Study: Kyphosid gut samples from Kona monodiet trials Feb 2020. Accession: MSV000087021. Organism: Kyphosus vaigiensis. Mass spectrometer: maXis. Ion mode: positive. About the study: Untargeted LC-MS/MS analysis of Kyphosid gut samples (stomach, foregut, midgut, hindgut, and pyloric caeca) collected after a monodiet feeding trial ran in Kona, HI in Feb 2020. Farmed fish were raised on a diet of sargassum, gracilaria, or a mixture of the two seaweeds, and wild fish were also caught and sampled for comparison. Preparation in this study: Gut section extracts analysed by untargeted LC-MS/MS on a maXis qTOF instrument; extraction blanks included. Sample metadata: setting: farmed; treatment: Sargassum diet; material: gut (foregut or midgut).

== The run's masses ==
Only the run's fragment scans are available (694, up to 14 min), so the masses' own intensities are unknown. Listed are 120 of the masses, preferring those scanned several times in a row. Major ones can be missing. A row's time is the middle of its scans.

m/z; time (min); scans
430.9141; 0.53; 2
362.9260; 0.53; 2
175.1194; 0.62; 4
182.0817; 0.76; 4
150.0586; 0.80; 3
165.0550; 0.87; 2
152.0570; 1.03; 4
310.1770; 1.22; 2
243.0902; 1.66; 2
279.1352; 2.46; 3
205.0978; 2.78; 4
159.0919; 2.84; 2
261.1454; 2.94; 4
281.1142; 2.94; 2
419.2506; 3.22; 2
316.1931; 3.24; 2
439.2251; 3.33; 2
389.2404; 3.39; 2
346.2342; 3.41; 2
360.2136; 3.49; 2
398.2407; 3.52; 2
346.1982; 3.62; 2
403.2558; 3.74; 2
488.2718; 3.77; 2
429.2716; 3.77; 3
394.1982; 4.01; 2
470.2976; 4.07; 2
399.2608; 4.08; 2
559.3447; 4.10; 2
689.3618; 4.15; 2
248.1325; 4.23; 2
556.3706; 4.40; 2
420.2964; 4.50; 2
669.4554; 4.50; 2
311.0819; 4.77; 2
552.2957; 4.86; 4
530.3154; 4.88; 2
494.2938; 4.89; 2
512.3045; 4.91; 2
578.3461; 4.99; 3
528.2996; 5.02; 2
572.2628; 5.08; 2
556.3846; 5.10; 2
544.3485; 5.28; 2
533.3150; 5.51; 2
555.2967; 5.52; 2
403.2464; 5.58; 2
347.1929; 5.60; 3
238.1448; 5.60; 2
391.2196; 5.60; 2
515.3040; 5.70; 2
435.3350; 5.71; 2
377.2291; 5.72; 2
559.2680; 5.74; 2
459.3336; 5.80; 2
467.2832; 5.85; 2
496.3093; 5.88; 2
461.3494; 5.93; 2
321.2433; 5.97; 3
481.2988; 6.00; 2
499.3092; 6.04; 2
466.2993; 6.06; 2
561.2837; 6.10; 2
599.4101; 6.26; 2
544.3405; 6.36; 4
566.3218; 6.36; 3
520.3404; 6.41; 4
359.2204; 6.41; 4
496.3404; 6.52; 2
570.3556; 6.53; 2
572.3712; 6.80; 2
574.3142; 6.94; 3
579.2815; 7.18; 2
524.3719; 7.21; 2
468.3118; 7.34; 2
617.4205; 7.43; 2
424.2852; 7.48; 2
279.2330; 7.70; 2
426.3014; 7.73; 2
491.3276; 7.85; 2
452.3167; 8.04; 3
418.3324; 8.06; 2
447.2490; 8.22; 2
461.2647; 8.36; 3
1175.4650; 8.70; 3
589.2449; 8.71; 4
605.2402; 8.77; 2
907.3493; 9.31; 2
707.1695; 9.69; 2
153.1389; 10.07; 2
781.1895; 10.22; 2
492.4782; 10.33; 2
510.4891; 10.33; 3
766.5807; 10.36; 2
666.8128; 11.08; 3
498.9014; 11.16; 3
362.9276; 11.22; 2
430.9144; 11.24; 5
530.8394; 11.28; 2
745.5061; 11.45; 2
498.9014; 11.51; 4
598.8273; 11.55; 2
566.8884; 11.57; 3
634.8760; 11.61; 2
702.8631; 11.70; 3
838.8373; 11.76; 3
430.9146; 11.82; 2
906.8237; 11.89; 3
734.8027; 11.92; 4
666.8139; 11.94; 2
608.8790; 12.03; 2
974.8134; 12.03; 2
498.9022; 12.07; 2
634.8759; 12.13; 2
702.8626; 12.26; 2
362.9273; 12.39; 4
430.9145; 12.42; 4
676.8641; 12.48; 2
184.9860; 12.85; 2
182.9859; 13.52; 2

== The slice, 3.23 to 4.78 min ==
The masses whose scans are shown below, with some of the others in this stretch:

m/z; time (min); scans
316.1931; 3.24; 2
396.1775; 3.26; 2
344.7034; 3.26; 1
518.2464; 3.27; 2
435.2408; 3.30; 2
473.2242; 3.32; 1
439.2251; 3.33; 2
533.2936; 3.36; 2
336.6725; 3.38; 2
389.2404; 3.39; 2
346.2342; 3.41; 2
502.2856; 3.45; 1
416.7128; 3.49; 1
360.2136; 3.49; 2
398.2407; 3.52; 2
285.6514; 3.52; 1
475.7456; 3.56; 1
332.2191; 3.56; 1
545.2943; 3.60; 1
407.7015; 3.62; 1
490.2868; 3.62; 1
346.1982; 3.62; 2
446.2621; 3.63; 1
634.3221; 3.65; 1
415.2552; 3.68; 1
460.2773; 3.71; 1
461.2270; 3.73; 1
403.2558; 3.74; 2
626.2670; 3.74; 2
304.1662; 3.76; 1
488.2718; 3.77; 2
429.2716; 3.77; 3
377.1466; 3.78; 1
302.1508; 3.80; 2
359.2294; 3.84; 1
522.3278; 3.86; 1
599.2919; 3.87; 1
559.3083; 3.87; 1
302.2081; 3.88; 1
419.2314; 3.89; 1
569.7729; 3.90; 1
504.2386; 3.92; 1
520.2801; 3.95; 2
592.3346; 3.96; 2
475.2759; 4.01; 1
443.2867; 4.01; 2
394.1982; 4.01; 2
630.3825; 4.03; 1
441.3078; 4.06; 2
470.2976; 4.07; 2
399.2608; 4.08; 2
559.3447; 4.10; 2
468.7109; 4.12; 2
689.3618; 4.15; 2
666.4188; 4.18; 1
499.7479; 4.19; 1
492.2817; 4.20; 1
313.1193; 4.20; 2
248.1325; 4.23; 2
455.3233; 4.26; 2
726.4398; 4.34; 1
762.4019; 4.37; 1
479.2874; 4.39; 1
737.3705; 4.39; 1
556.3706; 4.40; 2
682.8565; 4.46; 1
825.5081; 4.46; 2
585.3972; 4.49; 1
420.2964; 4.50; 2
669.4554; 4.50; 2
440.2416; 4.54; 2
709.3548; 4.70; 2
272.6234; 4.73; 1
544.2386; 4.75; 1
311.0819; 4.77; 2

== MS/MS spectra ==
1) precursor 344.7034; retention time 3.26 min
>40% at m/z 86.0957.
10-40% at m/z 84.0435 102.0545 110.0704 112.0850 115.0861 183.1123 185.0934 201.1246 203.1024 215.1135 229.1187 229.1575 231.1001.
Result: By mass alone: 115.0861 C5H11N2O+, 110.0704 C5H8N3+, 102.0545 C4H8NO2+, 86.0957 C5H12N+, 84.0435 C4H6NO+. Commonly read as 110.0704 (histidine immonium), 86.0957 (leucine or isoleucine immonium), 84.0435 (glutamate or glutamine fragment), though other structures fit.

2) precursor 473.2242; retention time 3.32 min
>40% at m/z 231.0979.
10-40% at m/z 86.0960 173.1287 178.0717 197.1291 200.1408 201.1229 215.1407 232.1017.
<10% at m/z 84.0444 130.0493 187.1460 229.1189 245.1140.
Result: By mass alone: 130.0493 C5H8NO3+, 86.0960 C5H12N+, 84.0444 C4H6NO+. Commonly read as 86.0960 (leucine or isoleucine immonium), though other structures fit.

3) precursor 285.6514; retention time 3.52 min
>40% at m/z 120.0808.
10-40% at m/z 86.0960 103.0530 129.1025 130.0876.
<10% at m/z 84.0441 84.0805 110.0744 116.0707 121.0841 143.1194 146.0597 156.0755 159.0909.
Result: By mass alone: 84.0805 C5H10N+, 84.0441 C4H6NO+.

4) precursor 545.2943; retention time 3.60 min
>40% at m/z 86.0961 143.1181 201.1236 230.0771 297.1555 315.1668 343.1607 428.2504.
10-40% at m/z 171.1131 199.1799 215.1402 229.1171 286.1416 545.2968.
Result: Best ion formula, uncertain: C23H41N6O9+. The call may need more than this one scan. (p = 0.57).
Peak assignments:
  545.2968 C23H41N6O9+ precursor
  428.2504 C19H34N5O6+
  343.1607 C14H23N4O6+
  315.1668 C13H23N4O5+
  230.0771 C8H12N3O5+
  201.1236 C9H17N2O3+
  199.1799 C11H23N2O+
  171.1131 C8H15N2O2+
  143.1181 C7H15N2O+
  86.0961 C5H12N+

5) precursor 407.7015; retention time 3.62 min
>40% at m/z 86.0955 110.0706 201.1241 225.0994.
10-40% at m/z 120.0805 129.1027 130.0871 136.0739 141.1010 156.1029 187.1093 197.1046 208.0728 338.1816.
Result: By mass alone: 129.1027 C6H13N2O+, 120.0805 C8H10N+, 110.0706 C5H8N3+, 86.0955 C5H12N+. Commonly read as 120.0805 (phenylalanine immonium), 110.0706 (histidine immonium), 86.0955 (leucine or isoleucine immonium), though other structures fit.

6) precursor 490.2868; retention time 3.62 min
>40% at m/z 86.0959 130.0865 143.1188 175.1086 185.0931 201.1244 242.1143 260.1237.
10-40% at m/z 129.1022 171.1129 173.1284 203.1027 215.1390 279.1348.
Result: Likely formula C21H39N5O8 ([M+H]+, ion C21H40N5O8+). (p = 0.85). Class: Polypeptides. This scan alone may not settle the call.
Peak assignments:
  260.1237 C10H18N3O5+
  242.1143 C10H16N3O4+
  215.1390 C10H19N2O3+
  203.1027 C8H15N2O4+
  175.1086 C7H15N2O3+
  173.1284 C8H17N2O2+
  171.1129 C8H15N2O2+
  130.0865 C6H12NO2+
  129.1022 C6H13N2O+
  86.0959 C5H12N+

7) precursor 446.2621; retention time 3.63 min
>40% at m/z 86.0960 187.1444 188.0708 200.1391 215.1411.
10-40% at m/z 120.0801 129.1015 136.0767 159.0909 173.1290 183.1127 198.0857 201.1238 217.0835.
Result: Likely formula C19H35N5O7 ([M+H]+, ion C19H36N5O7+). This scan alone may not settle the call. (p = 0.71).
Peak assignments:
  217.0835 C11H11N3O2+•
  215.1411 C13H17N3+•
  201.1238 C9H17N2O3+
  200.1391 C9H18N3O2+
  188.0708 C11H10NO2+
  187.1444 C9H19N2O2+
  183.1127 C9H15N2O2+
  173.1290 C8H17N2O2+
  159.0909 C10H11N2+
  129.1015 C6H13N2O+
  120.0801 C8H10N+
  86.0960 C5H12N+

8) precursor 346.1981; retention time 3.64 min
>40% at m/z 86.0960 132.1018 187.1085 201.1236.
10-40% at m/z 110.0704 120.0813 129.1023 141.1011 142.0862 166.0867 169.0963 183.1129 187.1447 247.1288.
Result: Tentatively Leu-Asp-Val, CC(C)CC(N)C(=O)NC(CC(=O)O)C(=O)NC(C(=O)O)C(C)C or a related isomer (C15H27N3O6, [M+H]+). (p = 0.51).
Peak assignments:
  247.1288 C10H19N2O5+
  201.1236 C9H17N2O3+
  187.1447 C9H19N2O2+
  187.1085 C8H15N2O3+
  183.1129 C9H15N2O2+
  169.0963 C8H13N2O2+
  166.0867 C9H12NO2+
  142.0862 C7H12NO2+
  132.1018 C6H14NO2+
  129.1023 C6H13N2O+
  120.0813 C8H10N+
  110.0704 C5H8N3+
  86.0960 C5H12N+

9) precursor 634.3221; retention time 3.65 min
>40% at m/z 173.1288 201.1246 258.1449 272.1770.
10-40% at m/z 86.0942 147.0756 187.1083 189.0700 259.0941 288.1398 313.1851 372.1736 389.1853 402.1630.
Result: By mass alone: 147.0756 C5H11N2O3+.

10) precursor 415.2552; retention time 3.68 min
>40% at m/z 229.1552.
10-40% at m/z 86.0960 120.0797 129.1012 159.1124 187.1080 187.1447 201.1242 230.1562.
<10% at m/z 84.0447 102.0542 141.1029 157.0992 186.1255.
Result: Tentatively CCC(C)C(NC(=O)C1CCCN1C(=O)C(NC(=O)C(N)CO)C(C)C)C(=O)O or a related isomer (C19H34N4O6, [M+H]+). (p = 0.51).
Peak assignments:
  229.1552 C11H21N2O3+
  201.1242 C9H17N2O3+
  187.1447 C9H19N2O2+
  187.1080 C8H15N2O3+
  159.1124 C7H15N2O2+
  141.1029 C7H13N2O+
  102.0542 C4H8NO2+
  86.0960 C5H12N+
  84.0447 C4H6NO+
Structure candidates for C19H34N4O6 [M+H]+, most likely first:
  CCC(C)C(NC(=O)C1CCCN1C(=O)C(NC(=O)C(N)CO)C(C)C)C(=O)O, p=0.26
  CC(C)CC(NC(=O)C1CCCN1C(=O)C(NC(=O)C(N)CO)C(C)C)C(=O)O (in silico), p=0.06
  something else, p=0.68

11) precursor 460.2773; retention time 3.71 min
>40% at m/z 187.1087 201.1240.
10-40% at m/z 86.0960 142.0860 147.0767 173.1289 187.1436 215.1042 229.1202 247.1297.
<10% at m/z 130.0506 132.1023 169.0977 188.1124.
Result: Best ion formula, uncertain: C20H38N5O7+. Another ion of the same compound would help confirm this. (p = 0.67).
Peak assignments:
  247.1297 C10H19N2O5+
  229.1202 C13H15N3O+•
  215.1042 C12H13N3O+•
  201.1240 C9H17N2O3+
  187.1436 C9H19N2O2+
  173.1289 C8H17N2O2+
  169.0977 C8H13N2O2+
  147.0767 C5H11N2O3+
  142.0860 C7H12NO2+
  132.1023 C6H14NO2+
  130.0506 C5H8NO3+
  86.0960 C5H12N+

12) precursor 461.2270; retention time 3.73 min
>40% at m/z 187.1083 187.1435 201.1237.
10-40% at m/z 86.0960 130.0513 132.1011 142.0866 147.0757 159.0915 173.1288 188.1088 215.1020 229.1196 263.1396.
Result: Likely formula C19H32N4O9 ([M+H]+, ion C19H33N4O9+). (p = 0.78).
Peak assignments:
  263.1396 C14H19N2O3+
  229.1196 C13H15N3O+•
  215.1020 C9H15N2O4+
  201.1237 C9H17N2O3+
  187.1435 C9H19N2O2+
  187.1083 C8H15N2O3+
  173.1288 C8H17N2O2+
  159.0915 C10H11N2+
  147.0757 C5H11N2O3+
  142.0866 C7H12NO2+
  132.1011 C6H14NO2+
  86.0960 C5H12N+

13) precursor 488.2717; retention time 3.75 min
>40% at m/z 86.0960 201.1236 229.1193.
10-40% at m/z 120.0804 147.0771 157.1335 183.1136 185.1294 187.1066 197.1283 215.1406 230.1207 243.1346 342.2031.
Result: Best ion formula, uncertain: C21H38N5O8+. (p = 0.69).
Peak assignments:
  342.2031 C16H28N3O5+
  243.1346 C11H19N2O4+
  229.1193 C10H17N2O4+
  215.1406 C13H17N3+•
  201.1236 C9H17N2O3+
  197.1283 C10H17N2O2+
  185.1294 C9H17N2O2+
  183.1136 C9H15N2O2+
  157.1335 C8H17N2O+
  147.0771 C5H11N2O3+
  120.0804 C8H10N+
  86.0960 C5H12N+

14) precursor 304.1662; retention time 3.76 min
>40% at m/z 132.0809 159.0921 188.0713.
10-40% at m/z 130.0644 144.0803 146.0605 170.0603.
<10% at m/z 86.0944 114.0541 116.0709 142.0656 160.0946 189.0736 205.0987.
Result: Tentatively Val-trp, CC(C)C(N)C(=O)NC(Cc1c[nH]c2ccccc12)C(=O)O or a related isomer (C16H21N3O3, [M+H]+). (p = 0.60). Class: Carboxylic acids and derivatives.
Peak assignments:
  188.0713 C11H10NO2+
  170.0603 C11H8NO+
  159.0921 C10H11N2+
  146.0605 C9H8NO+
  144.0803 C10H10N+
  142.0656 C10H8N+
  132.0809 C9H10N+
  130.0644 C9H8N+
  116.0709 C5H10NO2+
  114.0541 C5H8NO2+

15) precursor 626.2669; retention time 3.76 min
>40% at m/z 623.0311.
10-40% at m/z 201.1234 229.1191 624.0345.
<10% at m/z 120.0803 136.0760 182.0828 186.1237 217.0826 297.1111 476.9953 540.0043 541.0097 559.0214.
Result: Ion formula C27H40N5O12+; adduct and structure open. This scan alone may not settle the call. Some main peaks are unassigned, so the spectrum may be mixed.

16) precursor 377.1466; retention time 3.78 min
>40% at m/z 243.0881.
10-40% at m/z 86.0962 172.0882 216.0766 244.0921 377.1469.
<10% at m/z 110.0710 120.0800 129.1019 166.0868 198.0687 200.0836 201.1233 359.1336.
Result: Likely Riboflavin, Cc1cc2nc3c(=O)[nH]c(=O)nc-3n(CC(O)C(O)C(O)CO)c2cc1C (C17H20N4O6, [M+H]+). (p = 0.90). Class: Pteridines and derivatives.
Peak assignments:
  377.1469 C17H21N4O6+ precursor
  359.1336 C17H19N4O5+
  243.0881 C12H11N4O2+ (*n1c2nc(=O)[nH]c(=O)c-2nc2cc(C)c(C)cc21)
  216.0766 C11H10N3O2+
  201.1233 C9H17N2O3+
  172.0882 C12H12O+•
  166.0868 C9H12NO2+
  129.1019 C6H13N2O+
  120.0800 C8H10N+
  110.0710 C5H8N3+
  86.0962 C5H12N+
Structure candidates for C17H20N4O6 [M+H]+, most likely first:
  Riboflavin, Cc1cc2nc3c(=O)[nH]c(=O)nc-3n(CC(O)C(O)C(O)CO)c2cc1C, p=0.90
  something else, p=0.10

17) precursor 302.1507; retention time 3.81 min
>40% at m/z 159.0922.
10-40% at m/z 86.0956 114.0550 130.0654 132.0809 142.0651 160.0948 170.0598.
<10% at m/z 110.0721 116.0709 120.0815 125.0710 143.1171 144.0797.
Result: [M+H]+ of C16H19N3O3; probably trp-pro, NC(Cc1c[nH]c2ccccc12)C(=O)N1CCCC1C(=O)O or a near isomer. (p = 0.84). Class: Carboxylic acids and derivatives.
Peak assignments:
  170.0598 C11H8NO+
  159.0922 C10H11N2+
  144.0797 C10H10N+
  143.1171 C7H15N2O+
  142.0651 C10H8N+
  132.0809 C9H10N+
  130.0654 C9H8N+
  120.0815 C8H10N+
  116.0709 C5H10NO2+
  114.0550 C5H8NO2+
  86.0956 C5H12N+

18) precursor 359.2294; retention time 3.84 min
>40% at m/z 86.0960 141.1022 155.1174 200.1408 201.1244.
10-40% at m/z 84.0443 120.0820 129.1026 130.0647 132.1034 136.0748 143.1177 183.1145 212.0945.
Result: Tentatively Asn-Ile-Leu, CCC(C)C(NC(=O)C(N)CC(N)=O)C(=O)NC(CC(C)C)C(=O)O or a related isomer (C16H30N4O5, [M+H]+). (p = 0.52).
Peak assignments:
  212.0945 C13H12N2O+•
  155.1174 C8H15N2O+
  143.1177 C7H15N2O+
  141.1022 C7H13N2O+
  136.0748 C8H10NO+
  130.0647 C9H8N+
  129.1026 C6H13N2O+
  86.0960 C5H12N+
  84.0443 C4H6NO+

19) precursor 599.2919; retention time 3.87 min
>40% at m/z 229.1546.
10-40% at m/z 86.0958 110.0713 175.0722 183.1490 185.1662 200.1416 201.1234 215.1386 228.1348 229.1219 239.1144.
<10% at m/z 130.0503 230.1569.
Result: By mass alone: 130.0503 C5H8NO3+, 86.0958 C5H12N+. Commonly read as 86.0958 (leucine or isoleucine immonium), though other structures fit.

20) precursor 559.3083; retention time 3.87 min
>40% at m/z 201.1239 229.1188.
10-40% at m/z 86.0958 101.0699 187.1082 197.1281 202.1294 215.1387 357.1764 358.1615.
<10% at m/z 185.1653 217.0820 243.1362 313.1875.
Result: Best ion formula, uncertain: C24H43N6O9+. (p = 0.65).
Peak assignments:
  358.1615 C15H24N3O7+
  357.1764 C15H25N4O6+
  313.1875 C14H25N4O4+
  215.1387 C10H19N2O3+
  201.1239 C9H17N2O3+
  197.1281 C10H17N2O2+
  187.1082 C8H15N2O3+
  185.1653 C10H21N2O+
  86.0958 C5H12N+

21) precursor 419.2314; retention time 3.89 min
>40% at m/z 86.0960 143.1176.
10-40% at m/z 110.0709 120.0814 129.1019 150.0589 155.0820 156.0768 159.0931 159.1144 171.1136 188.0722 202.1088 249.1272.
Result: Likely formula C18H34N4O5S ([M+H]+, ion C18H35N4O5S+). This scan alone may not settle the call. (p = 0.71).
Peak assignments:
  249.1272 C10H21N2O3S+
  202.1088 C12H14N2O+•
  171.1136 C8H15N2O2+
  156.0768 C6H10N3O2+
  155.0820 C7H11N2O2+
  150.0589 C5H12NO2S+
  143.1176 C7H15N2O+
  129.1019 C6H13N2O+
  120.0814 C8H10N+
  110.0709 C5H8N3+
  86.0960 C5H12N+
Structure candidates for C18H34N4O5S [M+H]+, most likely first:
  CSCCC(NC(=O)C(C)N)C(=O)NC(C(=O)NC(C(=O)O)C(C)C)C(C)C (in silico), p=0.10
  something else, p=0.90

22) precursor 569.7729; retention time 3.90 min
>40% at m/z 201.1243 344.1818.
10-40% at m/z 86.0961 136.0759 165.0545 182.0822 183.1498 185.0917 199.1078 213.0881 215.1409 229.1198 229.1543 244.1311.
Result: By mass alone: 136.0759 C8H10NO+, 86.0961 C5H12N+. Commonly read as 136.0759 (tyrosine immonium), 86.0961 (leucine or isoleucine immonium), though other structures fit.

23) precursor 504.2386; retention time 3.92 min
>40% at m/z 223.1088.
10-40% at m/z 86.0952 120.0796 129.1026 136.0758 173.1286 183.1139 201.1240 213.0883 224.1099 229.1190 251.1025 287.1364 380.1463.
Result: By mass alone: 136.0758 C8H10NO+, 129.1026 C6H13N2O+. Commonly read as 136.0758 (tyrosine immonium), though other structures fit.

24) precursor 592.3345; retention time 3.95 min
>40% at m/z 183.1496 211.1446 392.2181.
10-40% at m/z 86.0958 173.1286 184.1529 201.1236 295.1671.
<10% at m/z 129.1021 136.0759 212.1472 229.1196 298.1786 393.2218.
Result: Tentatively CC(C)CC(N)C(=O)NC(Cc1ccc(O)cc1)C(=O)N1CCCC1C(=O)NC(CC(C)C)C(=O)NC(CO)C(=O)O or a related isomer (C29H45N5O8, [M+H]+). (p = 0.52). Class: Polypeptides.
Peak assignments:
  392.2181 C20H30N3O5+
  295.1671 C18H21N3O+•
  211.1446 C11H19N2O2+
  201.1236 C9H17N2O3+
  183.1496 C10H19N2O+
  173.1286 C8H17N2O2+
  136.0759 C8H10NO+
  129.1021 C6H13N2O+
  86.0958 C5H12N+

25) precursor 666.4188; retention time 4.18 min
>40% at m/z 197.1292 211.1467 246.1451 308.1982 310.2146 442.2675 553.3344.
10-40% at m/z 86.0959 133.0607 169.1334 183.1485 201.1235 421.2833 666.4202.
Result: Best ion formula, uncertain: C32H56N7O8+. (p = 0.54).
Peak assignments:
  666.4202 C32H56N7O8+ precursor
  553.3344 C26H45N6O7+
  421.2833 C24H39NO5+•
  201.1235 C9H17N2O3+
  197.1292 C10H17N2O2+
  183.1485 C10H19N2O+
  169.1334 C9H17N2O+
  133.0607 C4H9N2O3+
  86.0959 C5H12N+

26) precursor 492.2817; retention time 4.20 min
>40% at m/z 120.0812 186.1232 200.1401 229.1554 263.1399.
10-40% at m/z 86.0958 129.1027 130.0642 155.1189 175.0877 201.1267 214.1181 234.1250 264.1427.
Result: Likely formula C24H37N5O6 ([M+H]+, ion C24H38N5O6+). (p = 0.74).
Peak assignments:
  263.1399 C14H19N2O3+
  234.1250 C14H18O3+•
  229.1554 C11H21N2O3+
  214.1181 C9H16N3O3+
  201.1267 C14H17O+
  200.1401 C9H18N3O2+
  186.1232 C8H16N3O2+
  130.0642 C9H8N+
  129.1027 C6H13N2O+
  120.0812 C8H10N+
  86.0958 C5H12N+

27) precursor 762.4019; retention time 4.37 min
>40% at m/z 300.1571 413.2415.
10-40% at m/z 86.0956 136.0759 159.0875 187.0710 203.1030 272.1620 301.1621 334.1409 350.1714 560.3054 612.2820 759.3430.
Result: By mass alone: 136.0759 C8H10NO+, 86.0956 C5H12N+. Commonly read as 86.0956 (leucine or isoleucine immonium), though other structures fit.

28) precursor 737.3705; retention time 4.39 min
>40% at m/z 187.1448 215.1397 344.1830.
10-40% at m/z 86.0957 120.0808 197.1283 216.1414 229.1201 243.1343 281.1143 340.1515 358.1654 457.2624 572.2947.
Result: By mass alone: 120.0808 C8H10N+, 86.0957 C5H12N+. Commonly read as 120.0808 (phenylalanine immonium), though other structures fit.

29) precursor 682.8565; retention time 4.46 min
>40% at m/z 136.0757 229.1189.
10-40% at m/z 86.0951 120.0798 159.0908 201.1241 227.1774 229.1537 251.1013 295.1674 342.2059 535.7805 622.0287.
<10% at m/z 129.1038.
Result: By mass alone: 159.0908 C10H11N2+, 136.0757 C8H10NO+. Commonly read as 136.0757 (tyrosine immonium), though other structures fit.

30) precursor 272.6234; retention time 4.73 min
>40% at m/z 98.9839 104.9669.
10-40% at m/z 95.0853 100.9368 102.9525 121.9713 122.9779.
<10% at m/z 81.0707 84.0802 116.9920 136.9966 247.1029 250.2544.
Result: Likely inorganic or metal-containing ion. (p = 0.80)

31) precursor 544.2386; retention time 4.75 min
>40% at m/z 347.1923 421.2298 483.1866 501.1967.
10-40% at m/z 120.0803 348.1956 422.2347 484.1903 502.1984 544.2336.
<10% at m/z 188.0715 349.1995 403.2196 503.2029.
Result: By mass alone: 120.0803 C8H10N+.

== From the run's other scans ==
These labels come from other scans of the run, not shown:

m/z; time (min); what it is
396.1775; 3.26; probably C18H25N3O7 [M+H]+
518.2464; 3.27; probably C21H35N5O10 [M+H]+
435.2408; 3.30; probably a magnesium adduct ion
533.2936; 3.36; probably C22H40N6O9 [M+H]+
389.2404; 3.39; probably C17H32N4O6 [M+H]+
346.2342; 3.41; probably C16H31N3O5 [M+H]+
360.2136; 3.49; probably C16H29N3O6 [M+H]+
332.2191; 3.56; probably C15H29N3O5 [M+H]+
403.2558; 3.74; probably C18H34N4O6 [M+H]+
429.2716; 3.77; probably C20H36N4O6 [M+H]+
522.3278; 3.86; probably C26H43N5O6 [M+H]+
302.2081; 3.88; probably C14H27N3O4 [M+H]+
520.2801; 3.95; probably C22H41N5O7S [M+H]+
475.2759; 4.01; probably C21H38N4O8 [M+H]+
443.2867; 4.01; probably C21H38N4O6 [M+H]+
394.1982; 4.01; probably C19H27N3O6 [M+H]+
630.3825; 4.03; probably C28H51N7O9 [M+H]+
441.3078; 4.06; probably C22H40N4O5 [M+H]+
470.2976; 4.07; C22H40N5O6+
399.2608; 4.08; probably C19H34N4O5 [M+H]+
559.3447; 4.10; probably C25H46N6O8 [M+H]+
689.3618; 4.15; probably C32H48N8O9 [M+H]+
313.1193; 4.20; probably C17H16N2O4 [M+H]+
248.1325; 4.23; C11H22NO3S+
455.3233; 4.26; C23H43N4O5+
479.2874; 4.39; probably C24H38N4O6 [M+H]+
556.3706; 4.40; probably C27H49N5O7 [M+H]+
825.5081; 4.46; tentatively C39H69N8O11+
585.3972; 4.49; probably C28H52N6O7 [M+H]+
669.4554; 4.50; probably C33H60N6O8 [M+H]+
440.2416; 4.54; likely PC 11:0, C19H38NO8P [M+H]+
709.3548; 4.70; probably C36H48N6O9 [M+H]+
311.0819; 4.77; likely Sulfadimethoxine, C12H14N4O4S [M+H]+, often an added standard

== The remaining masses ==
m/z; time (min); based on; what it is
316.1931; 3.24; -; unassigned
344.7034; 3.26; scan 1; unassigned
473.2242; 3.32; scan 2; unassigned
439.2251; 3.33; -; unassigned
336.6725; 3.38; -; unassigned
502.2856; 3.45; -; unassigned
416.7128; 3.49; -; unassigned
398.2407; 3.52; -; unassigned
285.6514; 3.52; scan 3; unassigned
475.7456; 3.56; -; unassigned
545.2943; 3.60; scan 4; tentatively C23H41N6O9+
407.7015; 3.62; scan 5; unassigned
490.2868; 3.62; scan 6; probably C21H39N5O8 [M+H]+
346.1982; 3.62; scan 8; tentatively Leu-Asp-Val or an isomer, C15H27N3O6 [M+H]+
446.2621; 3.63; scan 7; probably C19H35N5O7 [M+H]+
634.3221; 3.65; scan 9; unassigned
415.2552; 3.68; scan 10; tentatively CCC(C)C(NC(=O)C1CCCN1C(=O)C(NC(=O)C(N)CO)C(C)C)C(=O)O or an isomer, C19H34N4O6 [M+H]+
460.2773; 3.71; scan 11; tentatively C20H38N5O7+
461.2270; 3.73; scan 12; probably C19H32N4O9 [M+H]+
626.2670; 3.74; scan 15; probably C27H40N5O12+ (the spectrum may be mixed)
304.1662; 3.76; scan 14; tentatively Val-trp or an isomer, C16H21N3O3 [M+H]+
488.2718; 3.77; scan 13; tentatively C21H38N5O8+
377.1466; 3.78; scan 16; likely Riboflavin, C17H20N4O6 [M+H]+
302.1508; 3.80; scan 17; likely trp-pro or an isomer, C16H19N3O3 [M+H]+
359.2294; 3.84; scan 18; tentatively Asn-Ile-Leu or an isomer, C16H30N4O5 [M+H]+
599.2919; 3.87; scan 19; unassigned
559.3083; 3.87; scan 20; tentatively C24H43N6O9+
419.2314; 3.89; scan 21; probably C18H34N4O5S [M+H]+
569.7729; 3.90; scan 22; unassigned
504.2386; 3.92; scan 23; unassigned
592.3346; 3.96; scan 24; tentatively CC(C)CC(N)C(=O)NC(Cc1ccc(O)cc1)C(=O)N1CCCC1C(=O)NC(CC(C)C)C(=O)NC(CO)C(=O)O or an isomer, C29H45N5O8 [M+H]+
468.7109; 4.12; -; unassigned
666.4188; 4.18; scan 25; tentatively C32H56N7O8+
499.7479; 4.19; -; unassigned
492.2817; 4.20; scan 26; probably C24H37N5O6 [M+H]+
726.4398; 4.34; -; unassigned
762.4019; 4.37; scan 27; unassigned
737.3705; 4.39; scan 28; unassigned
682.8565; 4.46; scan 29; unassigned
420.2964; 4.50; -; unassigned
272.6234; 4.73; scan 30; probably an inorganic or metal-containing ion
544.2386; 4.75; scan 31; unassigned